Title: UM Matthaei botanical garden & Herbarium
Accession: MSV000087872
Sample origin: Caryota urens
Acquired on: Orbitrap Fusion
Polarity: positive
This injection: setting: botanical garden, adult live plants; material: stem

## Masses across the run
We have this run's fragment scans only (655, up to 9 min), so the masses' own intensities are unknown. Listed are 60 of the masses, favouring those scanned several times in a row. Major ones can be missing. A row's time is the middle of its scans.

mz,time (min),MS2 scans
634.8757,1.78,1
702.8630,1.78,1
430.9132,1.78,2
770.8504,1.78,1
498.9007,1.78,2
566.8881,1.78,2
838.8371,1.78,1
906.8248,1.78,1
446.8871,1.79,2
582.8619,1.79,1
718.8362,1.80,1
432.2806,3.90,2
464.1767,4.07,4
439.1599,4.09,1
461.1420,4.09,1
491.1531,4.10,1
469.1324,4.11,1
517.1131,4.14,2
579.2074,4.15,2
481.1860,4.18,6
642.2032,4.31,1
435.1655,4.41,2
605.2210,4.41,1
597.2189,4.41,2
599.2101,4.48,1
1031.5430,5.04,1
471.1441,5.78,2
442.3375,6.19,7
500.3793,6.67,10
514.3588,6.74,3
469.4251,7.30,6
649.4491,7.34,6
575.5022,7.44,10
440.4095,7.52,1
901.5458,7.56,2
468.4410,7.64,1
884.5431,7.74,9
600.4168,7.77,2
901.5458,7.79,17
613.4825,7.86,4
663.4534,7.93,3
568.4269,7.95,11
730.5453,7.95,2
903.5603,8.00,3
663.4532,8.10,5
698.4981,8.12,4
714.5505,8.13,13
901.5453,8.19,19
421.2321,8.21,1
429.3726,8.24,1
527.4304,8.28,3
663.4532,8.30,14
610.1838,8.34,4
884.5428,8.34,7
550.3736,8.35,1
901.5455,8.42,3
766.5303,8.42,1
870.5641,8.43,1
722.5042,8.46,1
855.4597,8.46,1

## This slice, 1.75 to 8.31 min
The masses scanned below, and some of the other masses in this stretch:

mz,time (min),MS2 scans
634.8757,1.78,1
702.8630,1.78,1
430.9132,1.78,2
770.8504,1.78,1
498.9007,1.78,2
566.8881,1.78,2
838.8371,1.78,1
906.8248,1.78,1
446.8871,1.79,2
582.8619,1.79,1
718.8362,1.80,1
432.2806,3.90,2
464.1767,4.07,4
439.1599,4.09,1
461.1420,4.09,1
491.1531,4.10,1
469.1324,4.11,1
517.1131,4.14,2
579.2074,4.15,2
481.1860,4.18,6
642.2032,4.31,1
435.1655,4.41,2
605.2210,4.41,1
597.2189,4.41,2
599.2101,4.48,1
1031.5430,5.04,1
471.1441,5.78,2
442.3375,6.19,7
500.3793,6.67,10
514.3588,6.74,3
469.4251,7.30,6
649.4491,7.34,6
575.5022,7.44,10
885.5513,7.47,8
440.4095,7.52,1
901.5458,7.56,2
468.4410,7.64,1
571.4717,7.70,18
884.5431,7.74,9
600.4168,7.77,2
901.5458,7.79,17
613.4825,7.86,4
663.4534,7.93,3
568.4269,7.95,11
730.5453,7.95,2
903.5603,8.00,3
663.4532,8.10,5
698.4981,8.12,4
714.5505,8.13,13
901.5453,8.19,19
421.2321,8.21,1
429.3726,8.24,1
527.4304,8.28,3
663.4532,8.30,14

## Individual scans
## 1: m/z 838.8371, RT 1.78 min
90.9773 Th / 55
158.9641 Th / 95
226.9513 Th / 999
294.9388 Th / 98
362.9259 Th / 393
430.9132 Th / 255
Reads as salt cluster ion. Confidence 0.89.

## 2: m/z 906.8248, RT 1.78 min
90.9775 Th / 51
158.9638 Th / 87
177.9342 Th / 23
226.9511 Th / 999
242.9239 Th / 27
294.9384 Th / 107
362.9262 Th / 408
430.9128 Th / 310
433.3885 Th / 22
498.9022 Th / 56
Reads as salt cluster ion. Confidence 0.90.

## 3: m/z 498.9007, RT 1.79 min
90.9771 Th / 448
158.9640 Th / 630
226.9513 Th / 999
Reads as salt cluster ion. Confidence 0.96.

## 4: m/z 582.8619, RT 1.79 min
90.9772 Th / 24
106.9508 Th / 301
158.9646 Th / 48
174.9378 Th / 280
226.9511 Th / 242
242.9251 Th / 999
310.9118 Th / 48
Reads as inorganic or metal-containing ion. Confidence 0.80.

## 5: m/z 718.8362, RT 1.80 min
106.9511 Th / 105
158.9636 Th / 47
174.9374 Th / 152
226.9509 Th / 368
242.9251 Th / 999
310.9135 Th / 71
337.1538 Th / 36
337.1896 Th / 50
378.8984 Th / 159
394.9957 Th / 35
Probably not a sample metabolite as such: salt cluster ion, C10H10O20Na10K+. Confidence 0.83.

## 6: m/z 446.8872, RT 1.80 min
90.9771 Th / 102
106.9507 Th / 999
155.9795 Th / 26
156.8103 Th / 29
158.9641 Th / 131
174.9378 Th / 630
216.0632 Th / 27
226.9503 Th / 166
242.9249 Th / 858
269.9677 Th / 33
Reads as inorganic or metal-containing ion. Confidence 0.80.

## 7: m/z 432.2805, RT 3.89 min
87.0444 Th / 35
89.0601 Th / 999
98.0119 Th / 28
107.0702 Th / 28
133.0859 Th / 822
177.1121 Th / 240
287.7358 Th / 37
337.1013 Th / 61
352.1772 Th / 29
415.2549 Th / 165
Likely Nonaethylene glycol, OCCOCCOCCOCCOCCOCCOCCOCCOCCO (C18H38O10, [M+NH4]+). Confidence 0.87. Likely class: Organooxygen compounds.
Candidates for C18H38O10 [M+NH4]+, with the chance of each:
- Nonaethylene glycol, OCCOCCOCCOCCOCCOCCOCCOCCOCCO 0.87
- not listed 0.13
Peak assignments:
- 89.0601 = C4H9O2+ (*CCOCCO)
- 133.0859 = C6H13O3+ (*CCOCCOCCO)
- 177.1121 = C8H17O4+ (*CCOCCOCCOCCO)
- 415.2549 = C18H39O10+ (loss of NH3)

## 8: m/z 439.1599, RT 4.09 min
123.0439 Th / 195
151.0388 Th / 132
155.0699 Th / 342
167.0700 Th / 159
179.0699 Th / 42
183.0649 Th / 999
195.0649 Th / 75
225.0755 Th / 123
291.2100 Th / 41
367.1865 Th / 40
Likely formula C21H26O10 ([M+H]+, ion C21H27O10+). Confidence 0.97.
Candidates for C21H26O10 [M+H]+, with the chance of each:
- COc1cc(C(O)C(CO)Oc2c(OC)cc(C(=O)CO)cc2OC)cc(OC)c1O (in silico) 0.19
- not listed 0.81
Peak assignments:
- 123.0439 = C7H7O2+
- 151.0388 = C8H7O3+
- 155.0699 = C8H11O3+
- 167.0700 = C9H11O3+
- 179.0699 = C10H11O3+
- 183.0649 = C9H11O4+
- 195.0649 = C10H11O4+
- 225.0755 = C11H13O5+

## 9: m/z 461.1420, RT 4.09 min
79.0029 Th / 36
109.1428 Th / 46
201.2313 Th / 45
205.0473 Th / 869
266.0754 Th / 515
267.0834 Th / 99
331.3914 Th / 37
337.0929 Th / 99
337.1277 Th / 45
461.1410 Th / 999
Elutes with scan 8, and together they fit one molecule, C21H26O10, as [M+H]+ there and [M+Na]+ here. The ion is then C21H26NaO10+.
Candidates for C21H26O10 [M+Na]+, with the chance of each:
- COc1cc(C(=O)C(CO)Oc2c(OC)cc(C(O)C(O)CO)cc2OC)ccc1O (in silico) 0.23
- not listed 0.77
Peak assignments:
- 205.0473 = C9H10NaO4+
- 266.0754 = C11H15NaO6+•
- 267.0834 = C11H16NaO6+
- 337.0929 = C16H17O8+
- 461.1410 = C21H26NaO10+ (precursor)

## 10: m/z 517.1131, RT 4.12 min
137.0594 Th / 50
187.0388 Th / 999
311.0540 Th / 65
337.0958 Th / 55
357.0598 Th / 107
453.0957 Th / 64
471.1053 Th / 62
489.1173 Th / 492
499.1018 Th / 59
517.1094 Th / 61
Precursor loses CO to 489.1173. Candidate ion formulas, none certain: C28H21O10+ 0.87. If C28H21O10+: assigned ions: 499.1018 C28H19O9+, 489.1173 C27H21O9+, 453.0957 C27H17O7+, 357.0598 C18H13O8+, 311.0540 C17H11O6+, 187.0388 C11H7O3+, 137.0594 C8H9O2+.

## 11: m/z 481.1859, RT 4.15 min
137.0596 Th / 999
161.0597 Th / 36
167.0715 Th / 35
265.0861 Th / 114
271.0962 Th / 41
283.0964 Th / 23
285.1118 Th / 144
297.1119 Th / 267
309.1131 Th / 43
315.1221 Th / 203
Best ion formula, uncertain: C27H29O8+. Confidence 0.86.
Peak assignments:
- 137.0596 = C8H9O2+
- 265.0861 = C17H13O3+
- 271.0962 = C16H15O4+
- 285.1118 = C17H17O4+
- 297.1119 = C18H17O4+
- 309.1131 = C19H17O4+
- 315.1221 = C18H19O5+

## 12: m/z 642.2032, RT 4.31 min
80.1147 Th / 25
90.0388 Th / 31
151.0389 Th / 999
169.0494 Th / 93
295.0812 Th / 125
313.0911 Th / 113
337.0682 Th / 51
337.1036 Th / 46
Likely formula C28H32O16 ([M+NH4]+, ion C28H36NO16+). Confidence 0.98.
Candidates for C28H32O16 [M+NH4]+, with the chance of each:
- COc1cc2ccc1OC1OC(COC(=O)c3ccc(c(OC)c3)OC3OC(COC2=O)C(O)C(O)C3O)C(O)C(O)C1O 0.37
- not listed 0.63
Peak assignments:
- 151.0389 = C8H7O3+
- 169.0494 = C8H9O4+
- 295.0812 = C14H15O7+
- 313.0911 = C14H17O8+

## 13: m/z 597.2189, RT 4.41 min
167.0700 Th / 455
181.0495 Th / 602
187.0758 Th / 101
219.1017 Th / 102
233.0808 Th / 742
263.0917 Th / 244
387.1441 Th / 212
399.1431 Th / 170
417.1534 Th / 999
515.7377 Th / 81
Tentatively COc1cc(C(=O)C2COC(c3cc(OC)c(OC4OC(CO)C(O)C(O)C4O)c(OC)c3)C2CO)cc(OC)c1O or a related isomer (C28H36O14, [M+H]+). Confidence 0.51. Likely class: Lignan glycosides.
Peak assignments:
- 167.0700 = C9H11O3+
- 181.0495 = C9H9O4+
- 187.0758 = C12H11O2+
- 219.1017 = C13H15O3+
- 233.0808 = C13H13O4+
- 263.0917 = C14H15O5+
- 387.1441 = C21H23O7+
- 399.1431 = C22H23O7+
- 417.1534 = C22H25O8+

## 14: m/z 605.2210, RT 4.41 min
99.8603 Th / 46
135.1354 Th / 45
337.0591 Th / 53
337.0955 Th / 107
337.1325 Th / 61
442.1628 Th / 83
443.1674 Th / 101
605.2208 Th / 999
Best ion formula, uncertain: C28H38NaO13+. A better scan would help confirm this.

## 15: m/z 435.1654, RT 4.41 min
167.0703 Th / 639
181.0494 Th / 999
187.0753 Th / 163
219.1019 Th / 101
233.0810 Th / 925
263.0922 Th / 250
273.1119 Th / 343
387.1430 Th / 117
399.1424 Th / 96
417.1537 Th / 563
Likely formula C22H26O9 ([M+H]+, ion C22H27O9+). Confidence 0.96.
Candidates for C22H26O9 [M+H]+, with the chance of each:
- Ciwujiatone, COc1cc(C(=O)C2COC(c3cc(OC)c(O)c(OC)c3)C2CO)cc(OC)c1O 0.58
- not listed 0.42
Peak assignments:
- 167.0703 = C9H11O3+
- 181.0494 = C9H9O4+
- 187.0753 = C12H11O2+
- 219.1019 = C13H15O3+
- 233.0810 = C13H13O4+
- 263.0922 = C14H15O5+
- 273.1119 = C16H17O4+
- 387.1430 = C21H23O7+ (loss of CH4O2)
- 399.1424 = C22H23O7+ (loss of 2 H2O)
- 417.1537 = C22H25O8+ (loss of H2O)

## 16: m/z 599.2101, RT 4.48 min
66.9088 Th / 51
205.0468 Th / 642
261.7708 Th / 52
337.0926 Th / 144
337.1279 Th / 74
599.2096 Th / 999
Best ion formula, uncertain: C29H36NaO12+. Confidence 0.50.
Peak assignments:
- 205.0468 = C9H10NaO4+
- 337.0926 = C16H17O8+
- 599.2096 = C29H36NaO12+ (precursor)

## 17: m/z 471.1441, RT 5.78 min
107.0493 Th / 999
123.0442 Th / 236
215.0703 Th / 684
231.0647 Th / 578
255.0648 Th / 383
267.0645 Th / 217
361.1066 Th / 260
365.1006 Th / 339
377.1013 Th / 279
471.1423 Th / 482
Likely formula C28H22O7 ([M+H]+, ion C28H23O7+). Confidence 0.91.
Candidates for C28H22O7 [M+H]+, with the chance of each:
- Scirpusin a, Oc1ccc(C=Cc2cc(O)cc3c2C(c2cc(O)cc(O)c2)C(c2ccc(O)c(O)c2)O3)cc1 0.15
- not listed 0.85
Peak assignments:
- 107.0493 = C7H7O+
- 123.0442 = C7H7O2+
- 215.0703 = C13H11O3+
- 231.0647 = C13H11O4+
- 255.0648 = C15H11O4+
- 267.0645 = C16H11O4+
- 361.1066 = C22H17O5+
- 365.1006 = C21H17O6+
- 377.1013 = C22H17O6+ (loss of C6H6O)
- 471.1423 = C28H23O7+ (precursor)

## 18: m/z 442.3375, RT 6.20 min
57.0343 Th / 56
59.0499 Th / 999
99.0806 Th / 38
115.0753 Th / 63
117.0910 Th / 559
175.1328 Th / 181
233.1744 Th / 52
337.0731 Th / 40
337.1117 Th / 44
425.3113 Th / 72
Likely PPG (7), CC(O)COC(C)COC(C)COC(C)COC(C)COC(C)COC(C)CO (C21H44O8, [M+NH4]+). Confidence 0.85. Likely class: Organooxygen compounds.
Candidates for C21H44O8 [M+NH4]+, with the chance of each:
- PPG (7), CC(O)COC(C)COC(C)COC(C)COC(C)COC(C)COC(C)CO 0.85
- CC(O)COCC(C)OCC(C)OCC(C)OCC(C)OCC(C)OCC(C)O 0.03
- not listed 0.12
Peak assignments:
- 57.0343 = C3H5O+
- 59.0499 = C3H7O+
- 115.0753 = C6H11O2+
- 117.0910 = C6H13O2+
- 175.1328 = C9H19O3+
- 233.1744 = C12H25O4+
- 425.3113 = C21H45O8+ (loss of NH3)

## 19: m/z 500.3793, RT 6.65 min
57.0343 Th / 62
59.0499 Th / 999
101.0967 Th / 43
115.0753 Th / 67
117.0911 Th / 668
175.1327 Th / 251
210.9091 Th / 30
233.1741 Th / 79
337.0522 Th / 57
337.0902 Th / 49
Likely PPG (8), CC(O)COC(C)COC(C)COC(C)COC(C)COC(C)COC(C)COC(C)CO (C24H50O9, [M+NH4]+). Confidence 0.72. Likely class: Organooxygen compounds.
Candidates for C24H50O9 [M+NH4]+, with the chance of each:
- PPG (8), CC(O)COC(C)COC(C)COC(C)COC(C)COC(C)COC(C)COC(C)CO 0.72
- CC(O)COC(C)COC(C)COC(C)COCC(C)OCC(C)OCC(C)OCC(C)O 0.06
- not listed 0.22
Peak assignments:
- 57.0343 = C3H5O+
- 59.0499 = C3H7O+
- 101.0967 = C6H13O+
- 115.0753 = C6H11O2+
- 117.0911 = C6H13O2+
- 175.1327 = C9H19O3+
- 233.1741 = C12H25O4+

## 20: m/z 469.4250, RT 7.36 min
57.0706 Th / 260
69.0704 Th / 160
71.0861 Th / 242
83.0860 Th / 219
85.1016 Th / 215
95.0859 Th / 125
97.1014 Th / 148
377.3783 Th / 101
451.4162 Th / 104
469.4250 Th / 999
Probably MG 26:1, C29H56O4, as [M+H]+. Confidence 0.83.
Peak assignments:
- 57.0706 = C4H9+
- 69.0704 = C5H9+
- 71.0861 = C5H11+
- 83.0860 = C6H11+
- 85.1016 = C6H13+
- 95.0859 = C7H11+
- 97.1014 = C7H13+
- 377.3783 = C26H49O+ (loss of C3H8O3)
- 451.4162 = C29H55O3+ (loss of H2O)
- 469.4250 = C29H57O4+ (precursor)

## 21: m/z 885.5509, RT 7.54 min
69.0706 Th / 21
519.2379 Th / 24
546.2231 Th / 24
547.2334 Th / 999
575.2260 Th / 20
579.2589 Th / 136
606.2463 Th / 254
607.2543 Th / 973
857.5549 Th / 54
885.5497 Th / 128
Tentatively Pheophytin-b, C=Cc1c(C)c2cc3nc(c4c5[nH]c(cc6nc(cc1[nH]2)C(C=O)=C6CC)c(C)c5C(=O)C4C(=O)OC)C(CCC(=O)OCC=C(C)CCCC(C)CCCC(C)CCCC(C)C)C3C or a related isomer (C55H72N4O6, [M+H]+). Confidence 0.67. Likely class: Tetrapyrroles and derivatives.
Peak assignments:
- 547.2334 = C33H31N4O4+
- 579.2589 = C34H35N4O5+
- 606.2463 = C35H34N4O6+•
- 607.2543 = C35H35N4O6+
- 857.5549 = C54H73N4O5+ (loss of CO)
- 885.5497 = C55H73N4O6+ (precursor)

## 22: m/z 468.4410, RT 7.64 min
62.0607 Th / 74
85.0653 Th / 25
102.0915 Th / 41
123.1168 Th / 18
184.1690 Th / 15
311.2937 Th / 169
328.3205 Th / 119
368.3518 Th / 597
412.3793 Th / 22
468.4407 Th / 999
Likely CCCCCCCCCCCCCCCCCC(=O)OCCN1C(C)(C)CC(O)CC1(C)C or a close isomer (C29H57NO3, [M+H]+). Confidence 0.71. Likely class: Fatty Acyls.
Peak assignments:
- 62.0607 = C2H8NO+
- 85.0653 = C5H9O+
- 102.0915 = C5H12NO+
- 311.2937 = C20H39O2+
- 328.3205 = C20H42NO2+
- 368.3518 = C23H46NO2+
- 468.4407 = C29H58NO3+ (precursor)

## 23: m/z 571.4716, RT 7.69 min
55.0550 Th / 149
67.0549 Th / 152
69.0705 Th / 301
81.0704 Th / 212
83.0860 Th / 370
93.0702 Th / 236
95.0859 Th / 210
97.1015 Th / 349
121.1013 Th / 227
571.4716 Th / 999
Best ion formula, uncertain: C37H63O4+.
Peak assignments:
- 55.0550 = C4H7+
- 67.0549 = C5H7+
- 69.0705 = C5H9+
- 81.0704 = C6H9+
- 83.0860 = C6H11+
- 93.0702 = C7H9+
- 95.0859 = C7H11+
- 97.1015 = C7H13+
- 121.1013 = C9H13+
- 571.4716 = C37H63O4+ (precursor)

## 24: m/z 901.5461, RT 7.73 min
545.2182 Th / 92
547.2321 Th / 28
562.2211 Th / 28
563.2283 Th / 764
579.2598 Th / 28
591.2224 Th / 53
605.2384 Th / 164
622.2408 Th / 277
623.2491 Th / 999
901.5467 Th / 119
Tentatively C=CC1=C(C)C2=NC1=CC1=NC(=C(CC)C1=CO)C=c1[nH]c3c(c1C)C(=O)C(O)(C(=O)OC)C=3C1=NC(=C2)C(C)C1CCC(=O)OCC=C(C)CCCC(C)CCCC(C)CCCC(C)C or a related isomer (C55H72N4O7, [M+H]+). Confidence 0.51.
Peak assignments:
- 545.2182 = C33H29N4O4+
- 563.2283 = C33H31N4O5+
- 591.2224 = C34H31N4O6+
- 605.2384 = C35H33N4O6+
- 622.2408 = C35H34N4O7+•
- 623.2491 = C35H35N4O7+
- 901.5467 = C55H73N4O7+ (precursor)

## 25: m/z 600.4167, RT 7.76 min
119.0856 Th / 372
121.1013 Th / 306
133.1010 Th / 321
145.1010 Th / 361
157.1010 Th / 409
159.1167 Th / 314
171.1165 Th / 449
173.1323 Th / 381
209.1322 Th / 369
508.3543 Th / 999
Small ions: 173.1323 C13H17+, 171.1165 C13H15+, 159.1167 C12H15+, 157.1010 C12H13+, 145.1010 C11H13+, 133.1010 C10H13+, 121.1013 C9H13+, 119.0856 C9H11+. Candidate ion formulas, none certain: C36H59NO4P+ 0.20.

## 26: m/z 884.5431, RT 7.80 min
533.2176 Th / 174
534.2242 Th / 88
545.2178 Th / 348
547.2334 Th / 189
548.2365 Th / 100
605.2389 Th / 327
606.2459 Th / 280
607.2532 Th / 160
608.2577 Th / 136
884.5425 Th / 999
Best ion formula, uncertain: C55H71N4O6+. What was isolated is the M+1 isotope of that ion. Confidence 0.64.

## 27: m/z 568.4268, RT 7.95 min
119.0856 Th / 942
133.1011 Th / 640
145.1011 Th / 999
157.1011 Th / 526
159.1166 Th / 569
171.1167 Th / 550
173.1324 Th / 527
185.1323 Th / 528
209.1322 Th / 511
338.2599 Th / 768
Small ions: 173.1324 C13H17+, 171.1167 C13H15+, 159.1166 C12H15+, 157.1011 C12H13+, 145.1011 C11H13+, 133.1011 C10H13+, 119.0856 C9H11+. Candidate ion formulas, none certain: C38H54N3O+ 0.16.

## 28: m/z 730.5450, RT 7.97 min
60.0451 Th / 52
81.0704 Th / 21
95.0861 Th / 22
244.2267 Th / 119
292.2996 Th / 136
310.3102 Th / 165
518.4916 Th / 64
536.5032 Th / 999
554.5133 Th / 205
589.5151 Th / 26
Likely formula C40H75NO10 ([M+H]+, ion C40H76NO10+). Confidence 0.97. Likely class: Sphingolipids.
Candidates for C40H75NO10 [M+H]+, with the chance of each:
- CCCCCCC=CCCCCCCCCCC(O)C(COC1OC(C(=O)O)C(O)C(O)C1O)NC(=O)C(O)CCCCCCCCCCCC 0.45
- not listed 0.55
Peak assignments:
- 60.0451 = C2H6NO+
- 244.2267 = C14H30NO2+
- 292.2996 = C20H38N+
- 310.3102 = C20H40NO+
- 518.4916 = C34H64NO2+
- 536.5032 = C34H66NO3+
- 554.5133 = C34H68NO4+

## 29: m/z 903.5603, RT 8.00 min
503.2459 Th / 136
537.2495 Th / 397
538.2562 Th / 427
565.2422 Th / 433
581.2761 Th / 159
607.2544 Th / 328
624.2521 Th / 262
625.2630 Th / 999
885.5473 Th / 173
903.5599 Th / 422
Tentatively C=Cc1c(C)c2cc3nc(c4c5nc(cc6[nH]c(cc1[nH]2)c(C)c6CC)C(C)=C5C(=O)OC4(O)C(=O)OC)C(CCC(=O)OCC=C(C)CCCC(C)CCCC(C)CCCC(C)C)C3C or a related isomer (C55H74N4O7, [M+H]+). Confidence 0.62. Likely class: Tetrapyrroles and derivatives.
Peak assignments:
- 537.2495 = C32H33N4O4+
- 538.2562 = C29H36N3O7+
- 565.2422 = C33H33N4O5+
- 581.2761 = C34H37N4O5+
- 607.2544 = C35H35N4O6+
- 625.2630 = C35H37N4O7+
- 903.5599 = C55H75N4O7+ (precursor)

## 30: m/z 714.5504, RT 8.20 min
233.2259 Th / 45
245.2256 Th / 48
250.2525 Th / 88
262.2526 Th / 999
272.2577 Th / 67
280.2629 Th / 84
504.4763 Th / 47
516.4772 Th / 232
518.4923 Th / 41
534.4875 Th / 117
Tentatively the lipid HexCer 34:2;O3 (C40H75NO9, [M+H]+). Confidence 0.51.
Peak assignments:
- 233.2259 = C17H29+
- 245.2256 = C18H29+
- 250.2525 = C17H32N+
- 262.2526 = C18H32N+
- 272.2577 = C16H34NO2+
- 280.2629 = C18H34NO+
- 504.4763 = C33H62NO2+
- 516.4772 = C34H62NO2+
- 518.4923 = C34H64NO2+
- 534.4875 = C34H64NO3+

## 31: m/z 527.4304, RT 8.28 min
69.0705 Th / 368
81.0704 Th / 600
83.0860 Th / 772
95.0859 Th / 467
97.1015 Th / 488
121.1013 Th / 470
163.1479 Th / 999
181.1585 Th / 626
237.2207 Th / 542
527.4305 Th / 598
Best ion formula, uncertain: C31H59O6+. Confidence 0.85.
Peak assignments:
- 69.0705 = C5H9+
- 81.0704 = C6H9+
- 83.0860 = C6H11+
- 95.0859 = C7H11+
- 97.1015 = C7H13+
- 121.1013 = C9H13+
- 163.1479 = C12H19+
- 181.1585 = C12H21O+
- 237.2207 = C16H29O+
- 527.4305 = C31H59O6+ (precursor)

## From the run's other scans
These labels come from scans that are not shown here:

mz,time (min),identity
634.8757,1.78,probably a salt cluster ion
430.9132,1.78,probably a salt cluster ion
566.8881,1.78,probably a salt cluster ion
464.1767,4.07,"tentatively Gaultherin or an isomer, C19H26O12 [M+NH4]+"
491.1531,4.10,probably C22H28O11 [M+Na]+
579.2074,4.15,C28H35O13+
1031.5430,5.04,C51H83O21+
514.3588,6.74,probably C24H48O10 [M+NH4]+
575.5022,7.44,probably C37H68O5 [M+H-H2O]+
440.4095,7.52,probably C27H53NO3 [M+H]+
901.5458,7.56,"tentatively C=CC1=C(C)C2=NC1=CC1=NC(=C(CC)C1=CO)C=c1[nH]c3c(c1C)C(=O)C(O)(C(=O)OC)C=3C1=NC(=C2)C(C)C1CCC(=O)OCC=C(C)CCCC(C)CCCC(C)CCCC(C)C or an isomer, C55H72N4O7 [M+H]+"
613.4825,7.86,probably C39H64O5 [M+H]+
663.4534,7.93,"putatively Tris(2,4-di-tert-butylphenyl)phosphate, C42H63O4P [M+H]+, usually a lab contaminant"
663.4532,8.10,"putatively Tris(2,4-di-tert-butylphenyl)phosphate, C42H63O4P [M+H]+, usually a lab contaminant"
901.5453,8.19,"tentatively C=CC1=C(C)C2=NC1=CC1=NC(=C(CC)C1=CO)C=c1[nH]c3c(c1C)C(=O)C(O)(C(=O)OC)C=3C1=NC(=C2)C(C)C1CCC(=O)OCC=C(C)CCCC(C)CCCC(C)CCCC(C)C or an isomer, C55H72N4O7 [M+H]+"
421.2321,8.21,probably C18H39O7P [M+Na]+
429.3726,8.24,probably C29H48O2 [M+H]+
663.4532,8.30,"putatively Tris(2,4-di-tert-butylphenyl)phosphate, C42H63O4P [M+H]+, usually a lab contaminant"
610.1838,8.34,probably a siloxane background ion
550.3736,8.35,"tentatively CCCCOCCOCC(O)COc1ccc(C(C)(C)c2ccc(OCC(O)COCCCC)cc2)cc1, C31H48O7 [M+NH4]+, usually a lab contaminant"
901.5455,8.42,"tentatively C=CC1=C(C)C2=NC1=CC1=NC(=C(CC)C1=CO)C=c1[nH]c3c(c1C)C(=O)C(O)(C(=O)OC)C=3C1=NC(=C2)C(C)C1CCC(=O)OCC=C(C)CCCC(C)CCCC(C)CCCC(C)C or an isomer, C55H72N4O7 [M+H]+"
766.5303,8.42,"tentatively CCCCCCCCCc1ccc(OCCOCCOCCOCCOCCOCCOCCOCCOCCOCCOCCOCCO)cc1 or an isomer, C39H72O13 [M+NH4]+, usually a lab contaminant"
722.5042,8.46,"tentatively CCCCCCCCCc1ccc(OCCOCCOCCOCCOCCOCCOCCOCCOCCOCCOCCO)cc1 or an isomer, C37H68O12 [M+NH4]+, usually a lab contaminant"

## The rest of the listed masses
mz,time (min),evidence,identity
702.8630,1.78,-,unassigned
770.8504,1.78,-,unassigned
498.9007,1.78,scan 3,probably a salt cluster ion
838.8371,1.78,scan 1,probably a salt cluster ion
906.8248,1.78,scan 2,probably a salt cluster ion
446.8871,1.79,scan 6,probably an inorganic or metal-containing ion
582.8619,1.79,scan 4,probably an inorganic or metal-containing ion
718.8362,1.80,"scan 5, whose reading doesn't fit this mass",unassigned
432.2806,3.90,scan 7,"likely Nonaethylene glycol, C18H38O10 [M+NH4]+, usually a lab contaminant"
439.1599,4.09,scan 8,probably C21H26O10 [M+H]+
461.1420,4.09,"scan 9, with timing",probably [M+Na]+ of the molecule that gives 439.1599 (C21H26O10)
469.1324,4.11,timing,probably [M+Na]+ of the molecule that gives 464.1767 (tentatively Gaultherin or an isomer)
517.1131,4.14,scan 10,unassigned
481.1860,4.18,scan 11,tentatively C27H29O8+
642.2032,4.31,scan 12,probably C28H32O16 [M+NH4]+
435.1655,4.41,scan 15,probably C22H26O9 [M+H]+
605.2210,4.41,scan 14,tentatively C28H38NaO13+
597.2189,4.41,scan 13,"tentatively COc1cc(C(=O)C2COC(c3cc(OC)c(OC4OC(CO)C(O)C(O)C4O)c(OC)c3)C2CO)cc(OC)c1O or an isomer, C28H36O14 [M+H]+"
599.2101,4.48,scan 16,tentatively C29H36NaO12+
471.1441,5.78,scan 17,probably C28H22O7 [M+H]+
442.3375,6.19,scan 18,"likely PPG (7), C21H44O8 [M+NH4]+, usually a lab contaminant"
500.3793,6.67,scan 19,"likely PPG (8), C24H50O9 [M+NH4]+, usually a lab contaminant"
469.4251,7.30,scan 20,"likely MG 26:1, C29H56O4 [M+H]+"
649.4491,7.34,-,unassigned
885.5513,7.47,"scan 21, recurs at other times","tentatively Pheophytin-b or an isomer, C55H72N4O6 [M+H]+ (perhaps background, or a peak's tail)"
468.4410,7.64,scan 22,"likely CCCCCCCCCCCCCCCCCC(=O)OCCN1C(C)(C)CC(O)CC1(C)C or an isomer, C29H57NO3 [M+H]+, usually a lab contaminant"
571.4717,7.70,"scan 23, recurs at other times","tentatively C37H63O4+ (perhaps background, or a peak's tail)"
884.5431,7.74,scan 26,perhaps an isotope peak of C55H71N4O6+
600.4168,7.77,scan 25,unassigned
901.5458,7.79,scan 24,"tentatively C=CC1=C(C)C2=NC1=CC1=NC(=C(CC)C1=CO)C=c1[nH]c3c(c1C)C(=O)C(O)(C(=O)OC)C=3C1=NC(=C2)C(C)C1CCC(=O)OCC=C(C)CCCC(C)CCCC(C)CCCC(C)C or an isomer, C55H72N4O7 [M+H]+"
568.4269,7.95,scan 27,unassigned
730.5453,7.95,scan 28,probably C40H75NO10 [M+H]+
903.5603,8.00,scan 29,"tentatively C=Cc1c(C)c2cc3nc(c4c5nc(cc6[nH]c(cc1[nH]2)c(C)c6CC)C(C)=C5C(=O)OC4(O)C(=O)OC)C(CCC(=O)OCC=C(C)CCCC(C)CCCC(C)CCCC(C)C)C3C or an isomer, C55H74N4O7 [M+H]+"
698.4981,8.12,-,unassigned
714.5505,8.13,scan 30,"tentatively HexCer 34:2;O3, C40H75NO9 [M+H]+"
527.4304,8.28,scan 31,tentatively C31H59O6+
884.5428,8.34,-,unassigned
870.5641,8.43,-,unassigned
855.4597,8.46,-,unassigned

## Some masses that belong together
- At 4.07 min, 2 masses probably come from one molecule, tentatively Gaultherin or an isomer (C19H26O12): 464.1767 [M+NH4]+ and 469.1324 [M+Na]+.
- At 4.09 min, 2 masses probably come from one molecule, C21H26O10: 439.1599 [M+H]+ and 461.1420 [M+Na]+.